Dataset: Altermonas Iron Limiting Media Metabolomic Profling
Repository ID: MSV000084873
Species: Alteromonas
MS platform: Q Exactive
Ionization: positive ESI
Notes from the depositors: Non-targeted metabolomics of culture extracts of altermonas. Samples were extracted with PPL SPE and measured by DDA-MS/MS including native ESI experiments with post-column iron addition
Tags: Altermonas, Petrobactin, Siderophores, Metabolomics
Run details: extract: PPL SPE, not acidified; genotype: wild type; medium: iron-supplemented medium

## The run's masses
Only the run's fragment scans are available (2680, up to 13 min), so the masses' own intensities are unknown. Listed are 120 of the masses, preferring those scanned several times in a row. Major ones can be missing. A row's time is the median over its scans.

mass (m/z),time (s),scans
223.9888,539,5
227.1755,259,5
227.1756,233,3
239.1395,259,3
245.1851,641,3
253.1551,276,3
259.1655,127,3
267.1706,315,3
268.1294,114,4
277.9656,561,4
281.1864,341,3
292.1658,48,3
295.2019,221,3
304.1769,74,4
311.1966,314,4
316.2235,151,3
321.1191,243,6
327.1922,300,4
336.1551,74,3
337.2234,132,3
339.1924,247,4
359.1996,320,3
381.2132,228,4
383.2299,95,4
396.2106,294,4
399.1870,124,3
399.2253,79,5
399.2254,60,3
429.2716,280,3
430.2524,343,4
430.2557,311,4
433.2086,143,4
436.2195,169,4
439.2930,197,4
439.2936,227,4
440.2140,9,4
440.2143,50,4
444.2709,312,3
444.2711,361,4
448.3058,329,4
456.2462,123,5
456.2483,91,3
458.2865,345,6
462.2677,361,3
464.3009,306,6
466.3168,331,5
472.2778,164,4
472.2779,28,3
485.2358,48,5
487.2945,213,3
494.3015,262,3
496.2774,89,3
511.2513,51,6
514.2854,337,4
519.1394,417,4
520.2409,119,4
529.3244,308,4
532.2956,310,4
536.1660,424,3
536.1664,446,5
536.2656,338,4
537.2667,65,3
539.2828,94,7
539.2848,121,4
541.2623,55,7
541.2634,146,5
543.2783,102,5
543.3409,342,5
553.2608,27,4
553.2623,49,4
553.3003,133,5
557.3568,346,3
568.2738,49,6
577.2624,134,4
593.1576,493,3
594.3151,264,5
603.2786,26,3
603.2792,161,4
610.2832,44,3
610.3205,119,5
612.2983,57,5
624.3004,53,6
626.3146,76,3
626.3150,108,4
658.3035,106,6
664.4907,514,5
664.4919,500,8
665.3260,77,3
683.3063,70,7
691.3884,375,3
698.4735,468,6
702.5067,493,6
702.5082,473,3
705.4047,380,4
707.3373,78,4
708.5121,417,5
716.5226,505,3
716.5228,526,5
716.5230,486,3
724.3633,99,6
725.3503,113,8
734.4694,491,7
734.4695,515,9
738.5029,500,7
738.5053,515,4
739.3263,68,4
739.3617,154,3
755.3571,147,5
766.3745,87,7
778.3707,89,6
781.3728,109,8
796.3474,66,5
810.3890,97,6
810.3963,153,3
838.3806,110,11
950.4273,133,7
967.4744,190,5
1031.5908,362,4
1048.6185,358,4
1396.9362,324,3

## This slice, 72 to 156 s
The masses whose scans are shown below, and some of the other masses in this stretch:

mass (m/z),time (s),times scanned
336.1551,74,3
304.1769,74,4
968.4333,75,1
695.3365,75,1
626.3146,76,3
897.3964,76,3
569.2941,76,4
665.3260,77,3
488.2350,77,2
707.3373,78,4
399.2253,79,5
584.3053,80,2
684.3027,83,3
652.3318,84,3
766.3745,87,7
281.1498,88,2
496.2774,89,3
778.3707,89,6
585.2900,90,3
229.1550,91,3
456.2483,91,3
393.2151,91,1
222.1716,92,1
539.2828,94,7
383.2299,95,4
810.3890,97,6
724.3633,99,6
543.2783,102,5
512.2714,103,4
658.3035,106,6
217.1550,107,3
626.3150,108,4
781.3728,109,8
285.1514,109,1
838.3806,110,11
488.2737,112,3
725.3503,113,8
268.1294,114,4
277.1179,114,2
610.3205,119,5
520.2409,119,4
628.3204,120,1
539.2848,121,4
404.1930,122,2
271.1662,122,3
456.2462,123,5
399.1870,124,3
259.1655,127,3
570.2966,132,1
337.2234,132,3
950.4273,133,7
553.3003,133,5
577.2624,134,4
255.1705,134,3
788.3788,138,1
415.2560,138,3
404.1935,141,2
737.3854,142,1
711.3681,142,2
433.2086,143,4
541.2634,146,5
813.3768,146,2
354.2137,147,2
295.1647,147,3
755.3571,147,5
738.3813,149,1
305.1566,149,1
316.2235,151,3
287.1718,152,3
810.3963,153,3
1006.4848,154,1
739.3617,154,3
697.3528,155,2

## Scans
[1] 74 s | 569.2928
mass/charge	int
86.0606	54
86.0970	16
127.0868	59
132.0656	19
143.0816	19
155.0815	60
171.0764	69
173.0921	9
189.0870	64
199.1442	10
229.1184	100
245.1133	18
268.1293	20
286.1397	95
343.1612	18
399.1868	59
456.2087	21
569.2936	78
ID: C25H41N6O9+; most likely C25H40N6O9 as [M+H]+. No structure assigned. Estimated probability 0.86.
Peak assignments:
  m/z 86.0606 C4H8NO+
  m/z 86.0970 C5H12N+
  m/z 127.0868 C6H11N2O+
  m/z 132.0656 C5H10NO3+
  m/z 143.0816 C6H11N2O2+
  m/z 155.0815 C7H11N2O2+
  m/z 171.0764 C7H11N2O3+
  m/z 173.0921 C7H13N2O3+
  m/z 189.0870 C7H13N2O4+
  m/z 199.1442 C10H19N2O2+
  m/z 229.1184 C10H17N2O4+
  m/z 245.1133 C10H17N2O5+
  m/z 268.1293 C12H18N3O4+
  m/z 286.1397 C12H20N3O5+
  m/z 343.1612 C14H23N4O6+
  m/z 399.1868 C17H27N4O7+
  m/z 456.2087 C19H30N5O8+
  m/z 569.2936 C25H41N6O9+ precursor
Ranked candidates for C25H40N6O9 [M+H]+:
  CC(C)CC(NC(=O)CN)C(=O)N1CC(O)CC1C(=O)NCC(=O)N1CCCC1C(=O)N1CC(O)CC1C(=O)O (in silico), p=8%
  CCC(C)C(NC(=O)CN)C(=O)N1CC(O)CC1C(=O)NCC(=O)N1CCCC1C(=O)N1CC(O)CC1C(=O)O (in silico), p=3%
  not listed, p=89%

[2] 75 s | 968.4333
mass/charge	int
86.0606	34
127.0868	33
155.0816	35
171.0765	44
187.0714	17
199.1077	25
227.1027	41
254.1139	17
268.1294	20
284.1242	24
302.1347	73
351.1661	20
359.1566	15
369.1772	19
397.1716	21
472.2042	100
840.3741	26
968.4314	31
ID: Fragments with one fitting formula: 171.0765 C7H11N2O3+, 155.0816 C7H11N2O2+, 127.0868 C6H11N2O+, 86.0606 C4H8NO+. Formula: undetermined. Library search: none.

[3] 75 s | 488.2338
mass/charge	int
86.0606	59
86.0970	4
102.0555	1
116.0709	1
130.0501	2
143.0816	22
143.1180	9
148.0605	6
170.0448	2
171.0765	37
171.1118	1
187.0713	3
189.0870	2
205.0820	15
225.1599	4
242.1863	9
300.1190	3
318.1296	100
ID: Tentatively CC(C)CC(NC(=O)CN)C(=O)N1CC(O)CC1C(=O)NCC(=O)NC(CCC(=O)O)C(=O)O or a related isomer (C20H33N5O9, [M+H]+). Estimated probability 0.52.
Peak assignments:
  m/z 86.0606 C4H8NO+
  m/z 86.0970 C5H12N+
  m/z 143.0816 C6H11N2O2+
  m/z 143.1180 C7H15N2O+
  m/z 148.0605 C5H10NO4+
  m/z 171.0765 C7H11N2O3+
  m/z 205.0820 C7H13N2O5+
  m/z 225.1599 C12H21N2O2+
  m/z 242.1863 C12H24N3O2+
  m/z 318.1296 C12H20N3O7+
Ranked candidates for C20H33N5O9 [M+H]+:
  CC(C)CC(NC(=O)CN)C(=O)N1CC(O)CC1C(=O)NCC(=O)NC(CCC(=O)O)C(=O)O, p=41%
  CCC(C)C(NC(=O)CN)C(=O)N1CC(O)CC1C(=O)NCC(=O)NC(CCC(=O)O)C(=O)O (in silico), p=4%
  not listed, p=55%

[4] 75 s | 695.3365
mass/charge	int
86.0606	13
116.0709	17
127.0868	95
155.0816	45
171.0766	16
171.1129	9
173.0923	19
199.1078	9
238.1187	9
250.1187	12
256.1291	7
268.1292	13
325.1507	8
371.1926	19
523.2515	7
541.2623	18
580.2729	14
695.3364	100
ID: Fragments with one fitting formula: 173.0923 C7H13N2O3+, 171.1129 C8H15N2O2+, 171.0766 C7H11N2O3+, 155.0816 C7H11N2O2+, 127.0868 C6H11N2O+, 116.0709 C5H10NO2+, 86.0606 C4H8NO+. Formula: undetermined. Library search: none.

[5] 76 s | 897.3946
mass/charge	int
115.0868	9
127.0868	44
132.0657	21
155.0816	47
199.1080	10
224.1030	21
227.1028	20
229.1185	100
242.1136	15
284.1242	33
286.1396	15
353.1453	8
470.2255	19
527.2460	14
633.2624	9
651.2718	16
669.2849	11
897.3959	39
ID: C37H57N10O16+; most likely C37H56N10O16 as [M+H]+. No structure assigned. Estimated probability 0.77.
Peak assignments:
  m/z 115.0868 C5H11N2O+
  m/z 127.0868 C6H11N2O+
  m/z 132.0657 C5H10NO3+
  m/z 155.0816 C7H11N2O2+
  m/z 199.1080 C9H15N2O3+
  m/z 224.1030 C10H14N3O3+
  m/z 227.1028 C10H15N2O4+
  m/z 229.1185 C10H17N2O4+
  m/z 242.1136 C10H16N3O4+
  m/z 284.1242 C12H18N3O5+
  m/z 286.1396 C12H20N3O5+
  m/z 897.3959 C37H57N10O16+ precursor

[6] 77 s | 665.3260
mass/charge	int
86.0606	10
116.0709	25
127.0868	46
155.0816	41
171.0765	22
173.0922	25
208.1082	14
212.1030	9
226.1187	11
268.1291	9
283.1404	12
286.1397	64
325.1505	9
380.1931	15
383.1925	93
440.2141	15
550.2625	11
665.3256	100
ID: C29H45N8O10+; most likely C29H44N8O10 as [M+H]+. No structure assigned. Estimated probability 0.97.
Peak assignments:
  m/z 86.0606 C4H8NO+
  m/z 116.0709 C5H10NO2+
  m/z 127.0868 C6H11N2O+
  m/z 155.0816 C7H11N2O2+
  m/z 171.0765 C7H11N2O3+
  m/z 173.0922 C7H13N2O3+
  m/z 208.1082 C10H14N3O2+
  m/z 212.1030 C9H14N3O3+
  m/z 226.1187 C10H16N3O3+
  m/z 268.1291 C12H18N3O4+
  m/z 283.1404 C12H19N4O4+
  m/z 286.1397 C12H20N3O5+
  m/z 440.2141 C19H30N5O7+
  m/z 550.2625 C24H36N7O8+
  m/z 665.3256 C29H45N8O10+ precursor
Ranked candidates for C29H44N8O10 [M+H]+:
  CC(NC(=O)C1CCCN1C(=O)CN)C(=O)NCC(=O)N1CCCC1C(=O)N1CC(O)CC1C(=O)NCC(=O)N1CCCC1C(=O)O (in silico), p=15%
  not listed, p=85%

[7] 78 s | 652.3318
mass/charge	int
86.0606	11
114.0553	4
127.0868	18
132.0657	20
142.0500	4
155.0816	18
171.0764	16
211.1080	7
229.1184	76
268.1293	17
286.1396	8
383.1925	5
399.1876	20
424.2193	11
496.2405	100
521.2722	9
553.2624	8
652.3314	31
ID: C29H46N7O10+; most likely C29H45N7O10 as [M+H]+. No structure assigned. Estimated probability 0.77.
Peak assignments:
  m/z 86.0606 C4H8NO+
  m/z 114.0553 C5H8NO2+
  m/z 127.0868 C6H11N2O+
  m/z 132.0657 C5H10NO3+
  m/z 142.0500 C6H8NO3+
  m/z 155.0816 C7H11N2O2+
  m/z 171.0764 C7H11N2O3+
  m/z 211.1080 C10H15N2O3+
  m/z 229.1184 C10H17N2O4+
  m/z 268.1293 C12H18N3O4+
  m/z 286.1396 C12H20N3O5+
  m/z 399.1876 C17H27N4O7+
  m/z 496.2405 C22H34N5O8+
  m/z 521.2722 C24H37N6O7+
  m/z 553.2624 C24H37N6O9+ (loss of C5H9NO)
  m/z 652.3314 C29H46N7O10+ precursor

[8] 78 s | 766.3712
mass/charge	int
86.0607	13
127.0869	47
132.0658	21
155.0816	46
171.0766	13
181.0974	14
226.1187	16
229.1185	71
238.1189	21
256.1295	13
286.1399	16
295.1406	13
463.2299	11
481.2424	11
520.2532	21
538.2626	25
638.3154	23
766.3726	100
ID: Fragments with one fitting formula: 171.0766 C7H11N2O3+, 155.0816 C7H11N2O2+, 132.0658 C5H10NO3+, 127.0869 C6H11N2O+, 86.0607 C4H8NO+. Formula: undetermined. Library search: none.

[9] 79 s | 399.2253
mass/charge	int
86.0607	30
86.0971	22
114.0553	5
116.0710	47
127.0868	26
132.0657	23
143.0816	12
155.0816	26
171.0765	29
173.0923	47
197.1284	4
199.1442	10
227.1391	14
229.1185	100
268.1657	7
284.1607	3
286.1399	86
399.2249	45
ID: Ion formula probably C18H31N4O6+. Estimated probability 0.81.
Peak assignments:
  m/z 86.0607 C4H8NO+
  m/z 86.0971 C5H12N+
  m/z 114.0553 C5H8NO2+
  m/z 116.0710 C5H10NO2+
  m/z 127.0868 C6H11N2O+
  m/z 132.0657 C5H10NO3+
  m/z 143.0816 C6H11N2O2+
  m/z 155.0816 C7H11N2O2+
  m/z 171.0765 C7H11N2O3+
  m/z 173.0923 C7H13N2O3+
  m/z 199.1442 C10H19N2O2+
  m/z 227.1391 C11H19N2O3+
  m/z 229.1185 C10H17N2O4+
  m/z 268.1657 C13H22N3O3+
  m/z 286.1399 C12H20N3O5+
  m/z 399.2249 C18H31N4O6+ precursor

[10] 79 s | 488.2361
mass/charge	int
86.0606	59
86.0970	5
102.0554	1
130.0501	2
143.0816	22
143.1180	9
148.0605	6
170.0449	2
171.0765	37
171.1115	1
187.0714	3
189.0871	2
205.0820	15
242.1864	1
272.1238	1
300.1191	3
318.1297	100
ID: Tentatively CC(C)CC(NC(=O)CN)C(=O)N1CC(O)CC1C(=O)NCC(=O)NC(CCC(=O)O)C(=O)O or a related isomer (C20H33N5O9, [M+H]+). Estimated probability 0.52. Class: Carboxylic acids and derivatives.
Peak assignments:
  m/z 86.0606 C4H8NO+
  m/z 86.0970 C5H12N+
  m/z 143.0816 C6H11N2O2+
  m/z 143.1180 C7H15N2O+
  m/z 148.0605 C5H10NO4+
  m/z 171.0765 C7H11N2O3+
  m/z 205.0820 C7H13N2O5+
  m/z 318.1297 C12H20N3O7+
Ranked candidates for C20H33N5O9 [M+H]+:
  CC(C)CC(NC(=O)CN)C(=O)N1CC(O)CC1C(=O)NCC(=O)NC(CCC(=O)O)C(=O)O, p=41%
  CCC(C)C(NC(=O)CN)C(=O)N1CC(O)CC1C(=O)NCC(=O)NC(CCC(=O)O)C(=O)O (in silico), p=4%
  not listed, p=55%

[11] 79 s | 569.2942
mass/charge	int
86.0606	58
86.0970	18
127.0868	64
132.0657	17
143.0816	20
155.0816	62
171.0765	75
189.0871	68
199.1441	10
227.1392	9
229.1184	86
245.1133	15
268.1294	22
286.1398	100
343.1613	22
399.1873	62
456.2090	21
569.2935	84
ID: C25H41N6O9+; most likely C25H40N6O9 as [M+H]+. No structure assigned. Estimated probability 0.80.
Peak assignments:
  m/z 86.0606 C4H8NO+
  m/z 86.0970 C5H12N+
  m/z 127.0868 C6H11N2O+
  m/z 132.0657 C5H10NO3+
  m/z 143.0816 C6H11N2O2+
  m/z 155.0816 C7H11N2O2+
  m/z 171.0765 C7H11N2O3+
  m/z 189.0871 C7H13N2O4+
  m/z 199.1441 C10H19N2O2+
  m/z 227.1392 C11H19N2O3+
  m/z 229.1184 C10H17N2O4+
  m/z 245.1133 C10H17N2O5+
  m/z 268.1294 C12H18N3O4+
  m/z 286.1398 C12H20N3O5+
  m/z 343.1613 C14H23N4O6+
  m/z 399.1873 C17H27N4O7+
  m/z 456.2090 C19H30N5O8+
  m/z 569.2935 C25H41N6O9+ precursor

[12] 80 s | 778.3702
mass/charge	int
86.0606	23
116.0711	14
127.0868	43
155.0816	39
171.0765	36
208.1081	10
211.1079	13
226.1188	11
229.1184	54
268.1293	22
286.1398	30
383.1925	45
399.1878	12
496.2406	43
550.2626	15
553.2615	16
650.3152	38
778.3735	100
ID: C34H52N9O12+; most likely C34H51N9O12 as [M+H]+. No structure assigned. Estimated probability 0.77. Class: Polypeptides.
Peak assignments:
  m/z 86.0606 C4H8NO+
  m/z 116.0711 C5H10NO2+
  m/z 127.0868 C6H11N2O+
  m/z 155.0816 C7H11N2O2+
  m/z 171.0765 C7H11N2O3+
  m/z 208.1081 C10H14N3O2+
  m/z 211.1079 C10H15N2O3+
  m/z 226.1188 C10H16N3O3+
  m/z 229.1184 C10H17N2O4+
  m/z 268.1293 C12H18N3O4+
  m/z 286.1398 C12H20N3O5+
  m/z 553.2615 C24H37N6O9+
  m/z 650.3152 C29H44N7O10+
  m/z 778.3735 C34H52N9O12+ precursor

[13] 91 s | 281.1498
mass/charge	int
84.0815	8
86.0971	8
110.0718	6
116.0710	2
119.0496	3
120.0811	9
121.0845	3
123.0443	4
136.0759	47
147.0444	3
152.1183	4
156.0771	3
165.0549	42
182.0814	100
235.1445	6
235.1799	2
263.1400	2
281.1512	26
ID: C14H21N2O4+; most likely C14H20N2O4 as [M+H]+. No structure assigned. Estimated probability 0.95.
Peak assignments:
  m/z 84.0815 C5H10N+
  m/z 86.0971 C5H12N+
  m/z 120.0811 C8H10N+
  m/z 123.0443 C7H7O2+
  m/z 136.0759 C8H10NO+
  m/z 165.0549 C9H9O3+
  m/z 182.0814 C9H12NO3+ (loss of C5H9NO)
  m/z 235.1445 C13H19N2O2+ (loss of CH2O2)
  m/z 281.1512 C14H21N2O4+ precursor
Ranked candidates for C14H20N2O4 [M+H]+:
  Val-Tyr, CC(C)C(N)C(=O)NC(Cc1ccc(O)cc1)C(=O)O, p=13%
  2-(5-aminopentanoylamino)-3-(4-hydroxyphenyl)propanoic acid, NCCCCC(=O)NC(Cc1ccc(O)cc1)C(=O)O, p=9%
  Tyrosyl-Valine, CC(C)C(NC(=O)C(N)Cc1ccc(O)cc1)C(=O)O, p=6%
  not listed, p=72%

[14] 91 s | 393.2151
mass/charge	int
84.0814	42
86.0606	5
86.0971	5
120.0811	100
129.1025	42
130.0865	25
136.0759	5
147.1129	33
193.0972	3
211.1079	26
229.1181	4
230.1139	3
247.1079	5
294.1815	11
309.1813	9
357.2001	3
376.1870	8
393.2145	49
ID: C19H29N4O5+; most likely C19H28N4O5 as [M+H]+. No structure assigned. Estimated probability 0.73.
Peak assignments:
  m/z 84.0814 C5H10N+
  m/z 86.0606 C4H8NO+
  m/z 86.0971 C5H12N+
  m/z 120.0811 C8H10N+
  m/z 129.1025 C6H13N2O+
  m/z 130.0865 C6H12NO2+
  m/z 136.0759 C8H10NO+
  m/z 147.1129 C6H15N2O2+
  m/z 211.1079 C10H15N2O3+
  m/z 229.1181 C10H17N2O4+
  m/z 247.1079 C13H15N2O3+
  m/z 294.1815 C15H24N3O3+ (loss of C4H5NO2)
  m/z 309.1813 C16H25N2O4+ (loss of C3H4N2O)
  m/z 376.1870 C19H26N3O5+ (loss of NH3)
  m/z 393.2145 C19H29N4O5+ precursor

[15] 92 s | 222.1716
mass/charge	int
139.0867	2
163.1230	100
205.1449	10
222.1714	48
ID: C11H20N5+; most likely C11H19N5 as [M+H]+. No structure assigned. Estimated probability 0.75.
Peak assignments:
  m/z 163.1230 C10H15N2+ (loss of CH5N3)
  m/z 205.1449 C11H17N4+ (loss of NH3)
  m/z 222.1714 C11H20N5+ precursor

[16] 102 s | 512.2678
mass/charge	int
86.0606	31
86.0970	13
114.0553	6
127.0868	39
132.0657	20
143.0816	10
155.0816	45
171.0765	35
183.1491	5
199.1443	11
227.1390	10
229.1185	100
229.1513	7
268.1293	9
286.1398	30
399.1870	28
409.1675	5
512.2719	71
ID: Fragments with one fitting formula: 171.0765 C7H11N2O3+, 155.0816 C7H11N2O2+, 143.0816 C6H11N2O2+, 132.0657 C5H10NO3+, 127.0868 C6H11N2O+, 114.0553 C5H8NO2+, 86.0970 C5H12N+, 86.0606 C4H8NO+. Formula: undetermined. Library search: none.

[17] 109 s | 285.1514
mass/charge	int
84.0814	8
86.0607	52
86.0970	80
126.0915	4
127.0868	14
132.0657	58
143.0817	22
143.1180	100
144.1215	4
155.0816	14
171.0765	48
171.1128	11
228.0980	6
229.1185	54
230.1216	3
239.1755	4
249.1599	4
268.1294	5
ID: Fragments with one fitting formula: 171.1128 C8H15N2O2+, 84.0814 C5H10N+. Formula: undetermined. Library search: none.

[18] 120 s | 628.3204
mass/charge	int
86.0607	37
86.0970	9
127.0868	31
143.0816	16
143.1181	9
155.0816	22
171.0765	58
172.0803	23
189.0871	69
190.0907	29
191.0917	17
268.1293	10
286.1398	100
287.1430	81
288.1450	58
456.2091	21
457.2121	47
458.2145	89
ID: Ion formula probably C27H44N7O10+. What was isolated is the M+2 isotope of that ion. Estimated probability 0.60.

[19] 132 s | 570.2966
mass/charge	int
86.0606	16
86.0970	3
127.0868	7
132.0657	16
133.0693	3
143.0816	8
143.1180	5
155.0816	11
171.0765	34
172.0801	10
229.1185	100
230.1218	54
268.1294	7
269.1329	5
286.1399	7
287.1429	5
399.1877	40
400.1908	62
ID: C25H41N6O9+; most likely C25H40N6O9 as [M+H]+. No structure assigned. What was isolated is the M+1 isotope of that ion. Estimated probability 0.81.

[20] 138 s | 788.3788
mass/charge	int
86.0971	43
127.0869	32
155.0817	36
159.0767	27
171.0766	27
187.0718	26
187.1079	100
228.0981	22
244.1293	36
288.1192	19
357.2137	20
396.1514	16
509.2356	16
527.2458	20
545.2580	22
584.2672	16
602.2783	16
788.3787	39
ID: Fragments with one fitting formula: 171.0766 C7H11N2O3+, 159.0767 C6H11N2O3+, 155.0817 C7H11N2O2+, 127.0869 C6H11N2O+, 86.0971 C5H12N+. Formula: undetermined. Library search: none.

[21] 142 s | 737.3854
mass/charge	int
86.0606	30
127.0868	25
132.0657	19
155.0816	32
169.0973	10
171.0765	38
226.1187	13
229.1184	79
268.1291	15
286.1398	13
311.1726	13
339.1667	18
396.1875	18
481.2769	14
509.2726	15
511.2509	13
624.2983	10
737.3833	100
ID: Fragments with one fitting formula: 171.0765 C7H11N2O3+, 169.0973 C8H13N2O2+, 155.0816 C7H11N2O2+, 132.0657 C5H10NO3+, 127.0868 C6H11N2O+, 86.0606 C4H8NO+. Formula: undetermined. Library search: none.

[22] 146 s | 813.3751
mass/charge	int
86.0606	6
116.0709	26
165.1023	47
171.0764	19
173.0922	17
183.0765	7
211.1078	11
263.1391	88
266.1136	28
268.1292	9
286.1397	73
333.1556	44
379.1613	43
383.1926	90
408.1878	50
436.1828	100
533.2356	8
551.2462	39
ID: C38H53N8O12+; most likely C38H52N8O12 as [M+H]+. No structure assigned. Estimated probability 0.81.
Peak assignments:
  m/z 86.0606 C4H8NO+
  m/z 116.0709 C5H10NO2+
  m/z 165.1023 C9H13N2O+
  m/z 171.0764 C7H11N2O3+
  m/z 173.0922 C7H13N2O3+
  m/z 183.0765 C8H11N2O3+
  m/z 211.1078 C10H15N2O3+
  m/z 263.1391 C14H19N2O3+
  m/z 266.1136 C12H16N3O4+
  m/z 268.1292 C12H18N3O4+
  m/z 286.1397 C12H20N3O5+
  m/z 551.2462 C24H35N6O9+

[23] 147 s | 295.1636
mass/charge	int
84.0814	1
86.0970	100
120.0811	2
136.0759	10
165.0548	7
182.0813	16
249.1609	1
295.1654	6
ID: Tentatively H-Leu-Tyr-OH, CC(C)CC(N)C(=O)NC(Cc1ccc(O)cc1)C(=O)O or a related isomer (C15H22N2O4, [M+H]+). Estimated probability 0.65.
Peak assignments:
  m/z 86.0970 C5H12N+
  m/z 136.0759 C8H10NO+
  m/z 165.0548 C9H9O3+
  m/z 182.0813 C9H12NO3+
  m/z 295.1654 C15H23N2O4+ precursor

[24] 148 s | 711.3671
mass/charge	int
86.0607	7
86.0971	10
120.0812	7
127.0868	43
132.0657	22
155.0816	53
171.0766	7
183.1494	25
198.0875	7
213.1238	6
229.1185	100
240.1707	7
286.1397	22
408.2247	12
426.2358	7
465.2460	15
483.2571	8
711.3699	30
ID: C31H51N8O11+; most likely C31H50N8O11 as [M+H]+. No structure assigned. This scan alone may not settle the call. Estimated probability 0.74.
Peak assignments:
  m/z 86.0607 C4H8NO+
  m/z 86.0971 C5H12N+
  m/z 120.0812 C8H10N+
  m/z 127.0868 C6H11N2O+
  m/z 132.0657 C5H10NO3+
  m/z 155.0816 C7H11N2O2+
  m/z 171.0766 C7H11N2O3+
  m/z 183.1494 C10H19N2O+
  m/z 198.0875 C8H12N3O3+
  m/z 213.1238 C10H17N2O3+
  m/z 229.1185 C10H17N2O4+
  m/z 240.1707 C12H22N3O2+
  m/z 286.1397 C12H20N3O5+
  m/z 426.2358 C19H32N5O6+
  m/z 711.3699 C31H51N8O11+ precursor

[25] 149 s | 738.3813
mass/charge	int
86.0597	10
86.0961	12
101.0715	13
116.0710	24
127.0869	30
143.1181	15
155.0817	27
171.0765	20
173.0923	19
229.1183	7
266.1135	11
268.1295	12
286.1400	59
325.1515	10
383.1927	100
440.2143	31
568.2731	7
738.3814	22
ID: Fragments with one fitting formula: 173.0923 C7H13N2O3+, 171.0765 C7H11N2O3+, 155.0817 C7H11N2O2+, 143.1181 C7H15N2O+, 127.0869 C6H11N2O+, 116.0710 C5H10NO2+, 101.0715 C4H9N2O+, 86.0961 C5H12N+, 86.0597 C4H8NO+. Tentative formulas, best first: C36H56N3O13+, score 0.12. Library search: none.

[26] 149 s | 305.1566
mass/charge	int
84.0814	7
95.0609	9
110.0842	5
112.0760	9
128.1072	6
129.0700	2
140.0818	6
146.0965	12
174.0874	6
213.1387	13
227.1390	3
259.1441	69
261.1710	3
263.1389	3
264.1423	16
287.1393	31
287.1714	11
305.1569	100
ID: Fragments with one fitting formula: 174.0874 C6H12N3O3+, 146.0965 C10H12N+, 140.0818 C6H10N3O+, 128.1072 C7H14NO+, 95.0609 C5H7N2+, 84.0814 C5H10N+. Formula: undetermined. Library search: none.

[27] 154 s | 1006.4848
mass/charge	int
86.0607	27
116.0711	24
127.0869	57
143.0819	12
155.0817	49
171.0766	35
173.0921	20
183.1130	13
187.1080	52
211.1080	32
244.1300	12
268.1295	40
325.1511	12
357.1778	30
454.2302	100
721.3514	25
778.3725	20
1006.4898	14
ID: Fragments with one fitting formula: 173.0921 C7H13N2O3+, 171.0766 C7H11N2O3+, 155.0817 C7H11N2O2+, 143.0819 C6H11N2O2+, 127.0869 C6H11N2O+, 116.0711 C5H10NO2+, 86.0607 C4H8NO+. Formula: undetermined. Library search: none.

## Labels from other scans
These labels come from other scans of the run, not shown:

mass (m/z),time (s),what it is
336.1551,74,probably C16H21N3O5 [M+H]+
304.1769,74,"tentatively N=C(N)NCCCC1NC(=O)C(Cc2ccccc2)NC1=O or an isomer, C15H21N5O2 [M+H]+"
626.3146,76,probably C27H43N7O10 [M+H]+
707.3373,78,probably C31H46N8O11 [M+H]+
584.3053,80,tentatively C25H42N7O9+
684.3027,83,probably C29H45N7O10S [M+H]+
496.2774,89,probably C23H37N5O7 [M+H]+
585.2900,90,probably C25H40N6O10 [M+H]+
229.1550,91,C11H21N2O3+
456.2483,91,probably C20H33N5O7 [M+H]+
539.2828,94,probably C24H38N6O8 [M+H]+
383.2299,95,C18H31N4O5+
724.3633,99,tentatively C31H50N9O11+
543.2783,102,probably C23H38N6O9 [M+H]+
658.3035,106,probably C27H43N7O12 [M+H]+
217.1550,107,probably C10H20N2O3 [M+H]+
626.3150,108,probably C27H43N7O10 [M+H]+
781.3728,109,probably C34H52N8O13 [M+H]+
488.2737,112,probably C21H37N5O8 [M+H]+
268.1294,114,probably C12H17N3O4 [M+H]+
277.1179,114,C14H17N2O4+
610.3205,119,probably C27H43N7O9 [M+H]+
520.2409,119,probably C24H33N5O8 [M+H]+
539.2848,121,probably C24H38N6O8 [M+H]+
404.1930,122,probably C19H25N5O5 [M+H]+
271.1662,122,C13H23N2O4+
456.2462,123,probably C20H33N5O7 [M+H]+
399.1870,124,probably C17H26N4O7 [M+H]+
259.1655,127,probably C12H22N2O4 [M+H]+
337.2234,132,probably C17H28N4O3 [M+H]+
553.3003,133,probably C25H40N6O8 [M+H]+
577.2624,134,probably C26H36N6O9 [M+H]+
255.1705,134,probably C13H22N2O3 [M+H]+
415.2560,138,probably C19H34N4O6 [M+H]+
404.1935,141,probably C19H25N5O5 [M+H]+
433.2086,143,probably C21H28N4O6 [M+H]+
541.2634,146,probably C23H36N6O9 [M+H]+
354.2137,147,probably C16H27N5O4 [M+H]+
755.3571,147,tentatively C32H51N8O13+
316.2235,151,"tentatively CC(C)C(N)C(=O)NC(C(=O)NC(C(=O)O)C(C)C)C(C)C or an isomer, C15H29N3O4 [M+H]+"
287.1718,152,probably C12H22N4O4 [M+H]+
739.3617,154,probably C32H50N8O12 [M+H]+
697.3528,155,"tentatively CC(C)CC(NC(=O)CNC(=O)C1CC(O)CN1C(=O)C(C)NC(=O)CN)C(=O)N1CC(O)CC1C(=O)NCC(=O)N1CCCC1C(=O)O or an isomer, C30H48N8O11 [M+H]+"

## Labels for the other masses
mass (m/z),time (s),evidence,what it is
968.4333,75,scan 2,unknown
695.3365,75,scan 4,unknown
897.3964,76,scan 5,probably C37H56N10O16 [M+H]+
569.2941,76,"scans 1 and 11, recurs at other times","probably C25H40N6O9 [M+H]+ (perhaps background, or a peak's tail)"
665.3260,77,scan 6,probably C29H44N8O10 [M+H]+
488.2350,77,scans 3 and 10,"tentatively CC(C)CC(NC(=O)CN)C(=O)N1CC(O)CC1C(=O)NCC(=O)NC(CCC(=O)O)C(=O)O or an isomer, C20H33N5O9 [M+H]+"
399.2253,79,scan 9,tentatively C18H31N4O6+
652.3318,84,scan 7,probably C29H45N7O10 [M+H]+
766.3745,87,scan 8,unknown
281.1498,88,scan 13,probably C14H20N2O4 [M+H]+
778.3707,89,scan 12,probably C34H51N9O12 [M+H]+
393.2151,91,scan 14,probably C19H28N4O5 [M+H]+
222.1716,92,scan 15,probably C11H19N5 [M+H]+
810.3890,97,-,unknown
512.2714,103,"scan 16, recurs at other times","unknown (perhaps background, or a peak's tail)"
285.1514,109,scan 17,unknown
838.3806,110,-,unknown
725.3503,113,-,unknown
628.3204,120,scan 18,perhaps an isotope peak of C27H44N7O10+
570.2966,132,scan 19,perhaps an isotope peak of C25H41N6O9+
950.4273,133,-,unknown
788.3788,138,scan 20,unknown
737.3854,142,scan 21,unknown
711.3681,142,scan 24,probably C31H50N8O11 [M+H]+
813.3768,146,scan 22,probably C38H52N8O12 [M+H]+
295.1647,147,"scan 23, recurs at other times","tentatively H-Leu-Tyr-OH or an isomer, C15H22N2O4 [M+H]+ (perhaps background, or a peak's tail)"
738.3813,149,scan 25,unknown
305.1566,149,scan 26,unknown
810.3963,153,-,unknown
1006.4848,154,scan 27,unknown